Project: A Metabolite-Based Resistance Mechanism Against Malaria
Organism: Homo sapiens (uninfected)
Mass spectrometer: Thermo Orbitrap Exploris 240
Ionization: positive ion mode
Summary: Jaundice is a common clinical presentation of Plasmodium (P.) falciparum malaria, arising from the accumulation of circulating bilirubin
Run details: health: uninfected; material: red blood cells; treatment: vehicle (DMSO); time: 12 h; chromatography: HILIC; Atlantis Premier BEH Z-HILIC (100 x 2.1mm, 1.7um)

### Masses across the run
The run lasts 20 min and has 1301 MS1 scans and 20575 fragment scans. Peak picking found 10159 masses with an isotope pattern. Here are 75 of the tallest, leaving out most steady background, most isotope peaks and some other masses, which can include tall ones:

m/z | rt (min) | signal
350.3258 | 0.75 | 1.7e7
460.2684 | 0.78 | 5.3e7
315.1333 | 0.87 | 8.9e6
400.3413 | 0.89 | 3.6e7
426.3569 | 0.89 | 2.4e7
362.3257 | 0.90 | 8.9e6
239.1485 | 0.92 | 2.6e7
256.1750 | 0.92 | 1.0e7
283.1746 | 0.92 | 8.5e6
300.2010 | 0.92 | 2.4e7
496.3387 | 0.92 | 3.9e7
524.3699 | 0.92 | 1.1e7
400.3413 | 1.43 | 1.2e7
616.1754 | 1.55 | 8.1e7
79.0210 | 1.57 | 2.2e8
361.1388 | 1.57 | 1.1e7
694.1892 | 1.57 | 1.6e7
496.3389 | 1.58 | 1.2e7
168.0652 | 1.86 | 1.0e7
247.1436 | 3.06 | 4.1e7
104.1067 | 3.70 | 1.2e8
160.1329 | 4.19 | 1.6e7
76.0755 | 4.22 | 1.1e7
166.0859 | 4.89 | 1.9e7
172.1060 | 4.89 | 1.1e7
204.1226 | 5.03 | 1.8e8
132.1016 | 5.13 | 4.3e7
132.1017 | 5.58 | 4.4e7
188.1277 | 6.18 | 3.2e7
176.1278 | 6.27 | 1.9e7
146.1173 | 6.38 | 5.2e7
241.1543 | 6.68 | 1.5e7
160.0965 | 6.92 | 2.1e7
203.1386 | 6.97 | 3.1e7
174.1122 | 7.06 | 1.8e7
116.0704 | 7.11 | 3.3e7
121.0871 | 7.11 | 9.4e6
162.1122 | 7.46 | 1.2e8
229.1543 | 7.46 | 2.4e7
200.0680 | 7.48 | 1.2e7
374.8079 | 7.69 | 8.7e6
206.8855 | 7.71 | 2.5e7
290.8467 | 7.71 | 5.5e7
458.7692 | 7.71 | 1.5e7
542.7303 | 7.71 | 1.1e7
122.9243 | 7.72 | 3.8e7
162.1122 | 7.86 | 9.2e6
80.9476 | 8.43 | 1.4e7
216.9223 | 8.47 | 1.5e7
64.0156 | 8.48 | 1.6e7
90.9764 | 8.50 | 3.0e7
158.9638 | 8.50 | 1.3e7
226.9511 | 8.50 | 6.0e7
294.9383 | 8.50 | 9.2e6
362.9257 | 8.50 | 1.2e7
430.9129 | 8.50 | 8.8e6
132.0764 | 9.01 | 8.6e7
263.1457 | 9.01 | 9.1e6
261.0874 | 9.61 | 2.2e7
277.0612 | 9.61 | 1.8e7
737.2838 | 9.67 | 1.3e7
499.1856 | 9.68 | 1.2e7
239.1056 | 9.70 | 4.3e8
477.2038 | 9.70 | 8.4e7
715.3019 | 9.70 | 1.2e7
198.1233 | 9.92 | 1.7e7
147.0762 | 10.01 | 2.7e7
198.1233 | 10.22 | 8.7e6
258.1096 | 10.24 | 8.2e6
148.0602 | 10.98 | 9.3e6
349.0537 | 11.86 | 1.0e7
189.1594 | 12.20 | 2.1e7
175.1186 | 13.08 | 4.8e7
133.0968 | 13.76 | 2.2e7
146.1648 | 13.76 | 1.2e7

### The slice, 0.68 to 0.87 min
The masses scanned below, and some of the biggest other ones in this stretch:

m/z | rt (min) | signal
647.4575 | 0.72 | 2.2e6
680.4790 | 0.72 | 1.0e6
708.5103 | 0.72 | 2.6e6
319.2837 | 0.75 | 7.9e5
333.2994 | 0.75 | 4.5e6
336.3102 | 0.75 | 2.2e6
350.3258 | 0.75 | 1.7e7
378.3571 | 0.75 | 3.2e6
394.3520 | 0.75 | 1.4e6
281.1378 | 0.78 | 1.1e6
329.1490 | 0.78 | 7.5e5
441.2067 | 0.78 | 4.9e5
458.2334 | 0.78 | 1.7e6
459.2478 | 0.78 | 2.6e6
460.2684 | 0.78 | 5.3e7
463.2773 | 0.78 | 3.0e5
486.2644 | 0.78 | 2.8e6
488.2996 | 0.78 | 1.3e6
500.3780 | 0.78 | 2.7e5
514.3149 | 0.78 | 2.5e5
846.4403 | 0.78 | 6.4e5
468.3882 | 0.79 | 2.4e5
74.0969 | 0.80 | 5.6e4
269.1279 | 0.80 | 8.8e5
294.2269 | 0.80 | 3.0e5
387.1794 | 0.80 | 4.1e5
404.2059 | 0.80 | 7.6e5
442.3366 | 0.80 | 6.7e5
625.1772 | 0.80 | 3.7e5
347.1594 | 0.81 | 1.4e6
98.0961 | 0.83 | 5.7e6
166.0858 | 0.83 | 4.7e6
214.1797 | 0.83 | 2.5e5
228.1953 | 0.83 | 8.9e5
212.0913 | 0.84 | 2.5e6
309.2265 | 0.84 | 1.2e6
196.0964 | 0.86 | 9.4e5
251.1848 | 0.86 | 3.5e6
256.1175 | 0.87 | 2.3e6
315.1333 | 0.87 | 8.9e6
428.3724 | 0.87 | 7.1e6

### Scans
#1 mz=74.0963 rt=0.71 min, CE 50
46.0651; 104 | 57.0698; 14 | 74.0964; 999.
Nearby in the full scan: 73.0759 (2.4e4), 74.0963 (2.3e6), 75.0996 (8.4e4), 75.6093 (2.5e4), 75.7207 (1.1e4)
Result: Composition C4H12N+; not identified further. Possibly formed in the source. (p = 1.00).
Assigned peaks: 74.0964: C4H12N+ (precursor); 57.0698: C4H9+; 46.0651: C2H8N+

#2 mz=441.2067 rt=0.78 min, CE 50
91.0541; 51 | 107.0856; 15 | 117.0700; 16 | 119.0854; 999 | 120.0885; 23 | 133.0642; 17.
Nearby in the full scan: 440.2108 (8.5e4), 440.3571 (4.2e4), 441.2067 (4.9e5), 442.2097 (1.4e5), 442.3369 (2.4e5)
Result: Fragments with one fitting formula: 119.0854 C9H11+, 91.0541 C7H7+.

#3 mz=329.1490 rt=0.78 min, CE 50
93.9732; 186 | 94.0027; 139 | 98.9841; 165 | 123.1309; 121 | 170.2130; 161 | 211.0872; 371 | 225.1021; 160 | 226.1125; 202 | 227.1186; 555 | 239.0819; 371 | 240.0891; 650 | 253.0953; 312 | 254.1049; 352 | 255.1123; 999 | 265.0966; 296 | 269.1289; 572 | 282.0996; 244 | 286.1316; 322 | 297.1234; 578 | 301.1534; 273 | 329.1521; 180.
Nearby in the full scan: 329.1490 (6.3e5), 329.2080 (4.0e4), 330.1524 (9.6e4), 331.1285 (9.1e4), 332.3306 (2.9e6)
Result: Ion C18H21N2O4+, likely [M+H]+ of C18H20N2O4; structure open. (p = 0.85).
Assigned peaks: 329.1521: C18H21N2O4+ (precursor); 301.1534: C17H21N2O3+; 297.1234: C17H17N2O3+; 286.1316: C16H18N2O3+•; 282.0996: C16H14N2O3+•; 269.1289: C16H17N2O2+; 265.0966: C16H13N2O2+; 255.1123: C15H15N2O2+; 254.1049: C15H14N2O2+•; 240.0891: C14H12N2O2+•; 239.0819: C14H11N2O2+; 227.1186: C14H15N2O+; 225.1021: C14H13N2O+; 211.0872: C13H11N2O+
Structure candidates for C18H20N2O4 [M+H]+, most likely first: C=CC1=C(C)C(=O)NC1=Cc1[nH]c(C=O)c(CCC(=O)OC)c1C 0.13; CCC1=C2CCc3c([nH]c(C=O)c3CCC(=O)OC)C=C2NC1=O 0.06; C=CC1=C(C)C(=Cc2[nH]c(C=O)c(CCC(=O)OC)c2C)NC1=O 0.05; none of these 0.76

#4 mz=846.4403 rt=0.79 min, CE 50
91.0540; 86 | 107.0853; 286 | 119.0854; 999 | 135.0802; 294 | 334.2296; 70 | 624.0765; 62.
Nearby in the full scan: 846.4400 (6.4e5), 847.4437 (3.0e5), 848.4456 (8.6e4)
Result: Fragments with one fitting formula: 135.0802 C9H11O+, 119.0854 C9H11+, 107.0853 C8H11+, 91.0540 C7H7+.

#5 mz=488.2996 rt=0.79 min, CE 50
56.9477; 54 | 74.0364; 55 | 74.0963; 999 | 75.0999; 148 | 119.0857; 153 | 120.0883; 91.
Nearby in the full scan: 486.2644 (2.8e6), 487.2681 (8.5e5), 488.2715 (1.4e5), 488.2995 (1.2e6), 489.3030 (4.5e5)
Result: Ion formula probably C28H42NO6+. A better scan would help confirm this. (p = 0.79).
Assigned peaks: 119.0857: C9H11+; 74.0963: C4H12N+

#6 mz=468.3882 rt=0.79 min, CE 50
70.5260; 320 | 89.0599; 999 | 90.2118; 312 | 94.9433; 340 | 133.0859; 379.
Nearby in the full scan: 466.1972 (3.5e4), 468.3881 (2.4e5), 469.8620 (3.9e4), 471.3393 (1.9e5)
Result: [M+NH4]+ of C24H50O7; a weak lead is Hexaethylene glycol monododecyl ether, CCCCCCCCCCCCOCCOCCOCCOCCOCCOCCO or something close to it. (p = 0.51).
Structure candidates for C24H50O7 [M+NH4]+, most likely first: Hexaethylene glycol monododecyl ether, CCCCCCCCCCCCOCCOCCOCCOCCOCCOCCO 0.28; none of these 0.72

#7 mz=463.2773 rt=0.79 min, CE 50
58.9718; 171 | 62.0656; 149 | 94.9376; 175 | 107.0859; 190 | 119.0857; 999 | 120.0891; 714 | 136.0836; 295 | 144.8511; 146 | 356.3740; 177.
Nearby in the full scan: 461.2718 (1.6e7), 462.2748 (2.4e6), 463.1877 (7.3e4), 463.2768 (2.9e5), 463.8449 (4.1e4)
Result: Ion formula probably C23H40N2NaO6+. Another ion of the same compound would help confirm this. (p = 0.57).
Assigned peaks: 119.0857: C9H11+; 107.0859: C8H11+

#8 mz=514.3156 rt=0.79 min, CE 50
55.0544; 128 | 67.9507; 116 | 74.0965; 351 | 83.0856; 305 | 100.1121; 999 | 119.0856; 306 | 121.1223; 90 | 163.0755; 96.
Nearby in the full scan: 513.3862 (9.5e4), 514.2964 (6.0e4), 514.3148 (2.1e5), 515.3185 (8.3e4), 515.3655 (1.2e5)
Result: Ion formula probably C30H44NO6+. (p = 0.81).
Assigned peaks: 163.0755: C10H11O2+; 119.0856: C9H11+; 100.1121: C6H14N+; 83.0856: C6H11+; 74.0965: C4H12N+; 55.0544: C4H7+

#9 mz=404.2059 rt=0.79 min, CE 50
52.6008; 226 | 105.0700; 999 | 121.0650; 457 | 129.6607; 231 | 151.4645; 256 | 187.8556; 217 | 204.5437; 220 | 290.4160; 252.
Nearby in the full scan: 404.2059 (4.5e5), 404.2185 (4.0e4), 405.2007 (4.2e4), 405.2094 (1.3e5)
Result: Composition C22H30NO6+; not identified further. (p = 0.92).
Assigned peaks: 121.0650: C8H9O+; 105.0700: C8H9+
Structure candidates for C22H26O6 [M+NH4]+, most likely first: Cc1ccc(C2OC3COC(c4ccc(C)cc4)OC3C(C(O)CO)O2)cc1 0.28; none of these 0.72

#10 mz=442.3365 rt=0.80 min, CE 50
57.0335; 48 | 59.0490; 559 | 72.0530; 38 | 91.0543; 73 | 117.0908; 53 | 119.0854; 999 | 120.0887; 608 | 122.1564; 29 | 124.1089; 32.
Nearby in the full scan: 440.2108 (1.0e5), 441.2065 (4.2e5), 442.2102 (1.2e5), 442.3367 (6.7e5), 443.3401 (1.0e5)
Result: [M+NH4]+ of C21H44O8; best candidate, uncertain: PPG (7), CC(O)COC(C)COC(C)COC(C)COC(C)COC(C)COC(C)CO. (p = 0.57).
Assigned peaks: 119.0854: C9H11+; 117.0908: C6H13O2+; 91.0543: C7H7+; 59.0490: C3H7O+; 57.0335: C3H5O+
Structure candidates for C21H44O8 [M+NH4]+, most likely first: PPG (7), CC(O)COC(C)COC(C)COC(C)COC(C)COC(C)COC(C)CO 0.57; none of these 0.43

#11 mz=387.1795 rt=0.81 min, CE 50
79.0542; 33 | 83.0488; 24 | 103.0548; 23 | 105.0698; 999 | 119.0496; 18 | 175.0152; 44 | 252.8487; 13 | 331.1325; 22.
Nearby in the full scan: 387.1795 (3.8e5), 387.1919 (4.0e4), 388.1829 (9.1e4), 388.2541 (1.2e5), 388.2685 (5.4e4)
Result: [M+H]+ of C22H26O6; best candidate, uncertain: Cc1ccc(C2OC3COC(c4ccc(C)cc4)OC3C(C(O)CO)O2)cc1. (p = 0.59).
Assigned peaks: 105.0698: C8H9+
Structure candidates for C22H26O6 [M+H]+, most likely first: Cc1ccc(C2OC3COC(c4ccc(C)cc4)OC3C(C(O)CO)O2)cc1 0.59; none of these 0.41

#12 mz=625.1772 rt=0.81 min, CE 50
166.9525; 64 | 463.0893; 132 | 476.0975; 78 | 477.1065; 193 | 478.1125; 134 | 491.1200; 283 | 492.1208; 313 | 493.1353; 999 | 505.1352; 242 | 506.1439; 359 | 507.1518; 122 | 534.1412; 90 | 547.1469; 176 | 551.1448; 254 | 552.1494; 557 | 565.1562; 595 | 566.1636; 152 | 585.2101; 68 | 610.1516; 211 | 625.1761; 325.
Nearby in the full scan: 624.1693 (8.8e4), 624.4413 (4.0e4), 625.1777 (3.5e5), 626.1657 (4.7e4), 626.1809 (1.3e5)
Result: Precursor loses C2H4O2 to 565.1562, C5H8O4 to 493.1353.

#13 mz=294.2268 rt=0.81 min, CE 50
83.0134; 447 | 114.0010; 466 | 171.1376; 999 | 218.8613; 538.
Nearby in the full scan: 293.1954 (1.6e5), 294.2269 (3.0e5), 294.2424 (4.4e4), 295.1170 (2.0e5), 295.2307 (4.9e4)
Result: Ion formula probably C14H32NO5+. A better scan would help confirm this. Some main peaks are unassigned, so the spectrum may be mixed.

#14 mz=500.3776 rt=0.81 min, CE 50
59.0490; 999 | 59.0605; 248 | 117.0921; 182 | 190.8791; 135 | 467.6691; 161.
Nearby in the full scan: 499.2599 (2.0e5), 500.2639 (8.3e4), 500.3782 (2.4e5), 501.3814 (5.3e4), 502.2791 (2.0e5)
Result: [M+NH4]+ of C24H50O9; best candidate, uncertain: PPG (8), CC(O)COC(C)COC(C)COC(C)COC(C)COC(C)COC(C)COC(C)CO. (p = 0.61).
Assigned peaks: 59.0490: C3H7O+
Structure candidates for C24H50O9 [M+NH4]+, most likely first: PPG (8), CC(O)COC(C)COC(C)COC(C)COC(C)COC(C)COC(C)COC(C)CO 0.61; CC(O)COCC(C)OC(C)(C)OC(C)COCC(C)OC(C)(C)OC(C)COCC(C)O 0.04; none of these 0.35

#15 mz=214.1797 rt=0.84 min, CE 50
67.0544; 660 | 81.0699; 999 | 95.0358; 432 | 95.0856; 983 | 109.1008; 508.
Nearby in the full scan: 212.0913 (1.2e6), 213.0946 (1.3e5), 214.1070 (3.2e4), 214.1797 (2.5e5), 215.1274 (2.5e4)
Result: Composition C12H24NO2+; not identified further. (p = 0.98).
Assigned peaks: 109.1008: C8H13+; 95.0856: C7H11+; 81.0699: C6H9+; 67.0544: C5H7+

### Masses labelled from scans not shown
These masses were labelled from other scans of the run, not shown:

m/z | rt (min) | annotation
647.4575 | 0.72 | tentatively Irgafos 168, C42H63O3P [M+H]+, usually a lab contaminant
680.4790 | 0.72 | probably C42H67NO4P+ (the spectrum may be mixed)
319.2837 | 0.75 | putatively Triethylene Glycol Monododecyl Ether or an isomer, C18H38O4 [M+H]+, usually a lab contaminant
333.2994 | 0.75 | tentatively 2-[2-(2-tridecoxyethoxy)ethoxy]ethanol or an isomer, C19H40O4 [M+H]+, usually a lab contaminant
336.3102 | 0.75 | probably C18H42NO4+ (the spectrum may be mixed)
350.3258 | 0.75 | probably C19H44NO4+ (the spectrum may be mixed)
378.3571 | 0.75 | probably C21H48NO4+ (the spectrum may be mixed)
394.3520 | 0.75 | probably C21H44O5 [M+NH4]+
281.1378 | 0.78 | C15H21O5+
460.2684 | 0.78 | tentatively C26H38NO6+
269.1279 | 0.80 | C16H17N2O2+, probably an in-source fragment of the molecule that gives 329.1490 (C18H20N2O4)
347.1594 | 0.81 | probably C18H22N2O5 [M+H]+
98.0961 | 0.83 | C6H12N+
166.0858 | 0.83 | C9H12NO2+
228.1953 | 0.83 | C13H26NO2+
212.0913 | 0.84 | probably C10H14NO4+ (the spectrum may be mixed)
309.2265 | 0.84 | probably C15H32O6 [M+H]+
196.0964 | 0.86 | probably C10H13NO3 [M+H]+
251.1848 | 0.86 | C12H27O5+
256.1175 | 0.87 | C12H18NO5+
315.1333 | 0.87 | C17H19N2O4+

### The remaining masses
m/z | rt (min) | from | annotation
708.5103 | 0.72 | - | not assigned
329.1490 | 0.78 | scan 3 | probably C18H20N2O4 [M+H]+
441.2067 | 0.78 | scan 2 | not assigned
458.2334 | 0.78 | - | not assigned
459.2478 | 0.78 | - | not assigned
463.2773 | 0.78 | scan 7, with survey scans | probably an isotope peak of 460.2684, and not the ion that its scan alone suggests
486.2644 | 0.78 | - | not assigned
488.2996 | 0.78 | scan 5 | tentatively C28H42NO6+
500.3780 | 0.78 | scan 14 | tentatively PPG (8), C24H50O9 [M+NH4]+, usually a lab contaminant
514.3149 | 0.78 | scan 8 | tentatively C30H44NO6+
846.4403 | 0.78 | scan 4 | not assigned
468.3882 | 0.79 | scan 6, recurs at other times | tentatively Hexaethylene glycol monododecyl ether or an isomer, C24H50O7 [M+NH4]+, usually a lab contaminant (perhaps background, or a peak's tail)
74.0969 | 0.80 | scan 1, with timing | C4H12N+, probably an in-source fragment of the molecule that gives 488.2996 (tentatively C28H42NO6+)
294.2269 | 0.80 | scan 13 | tentatively C14H32NO5+ (the spectrum may be mixed)
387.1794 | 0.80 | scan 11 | tentatively Cc1ccc(C2OC3COC(c4ccc(C)cc4)OC3C(C(O)CO)O2)cc1, C22H26O6 [M+H]+
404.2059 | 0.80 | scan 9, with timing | probably [M+NH4]+ of the molecule that gives 387.1794 (C22H26O6)
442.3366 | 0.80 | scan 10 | tentatively PPG (7), C21H44O8 [M+NH4]+, usually a lab contaminant
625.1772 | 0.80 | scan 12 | not assigned
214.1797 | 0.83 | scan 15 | C12H24NO2+
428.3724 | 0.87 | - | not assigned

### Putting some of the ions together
- At 0.78 min, 2 masses probably come from one molecule, C18H20N2O4: 329.1490 [M+H]+ and 269.1279 fragment.
- At 0.80 min, 2 masses probably come from one molecule, tentatively Cc1ccc(C2OC3COC(c4ccc(C)cc4)OC3C(C(O)CO)O2)cc1 (C22H26O6): 387.1794 [M+H]+ and 404.2059 [M+NH4]+.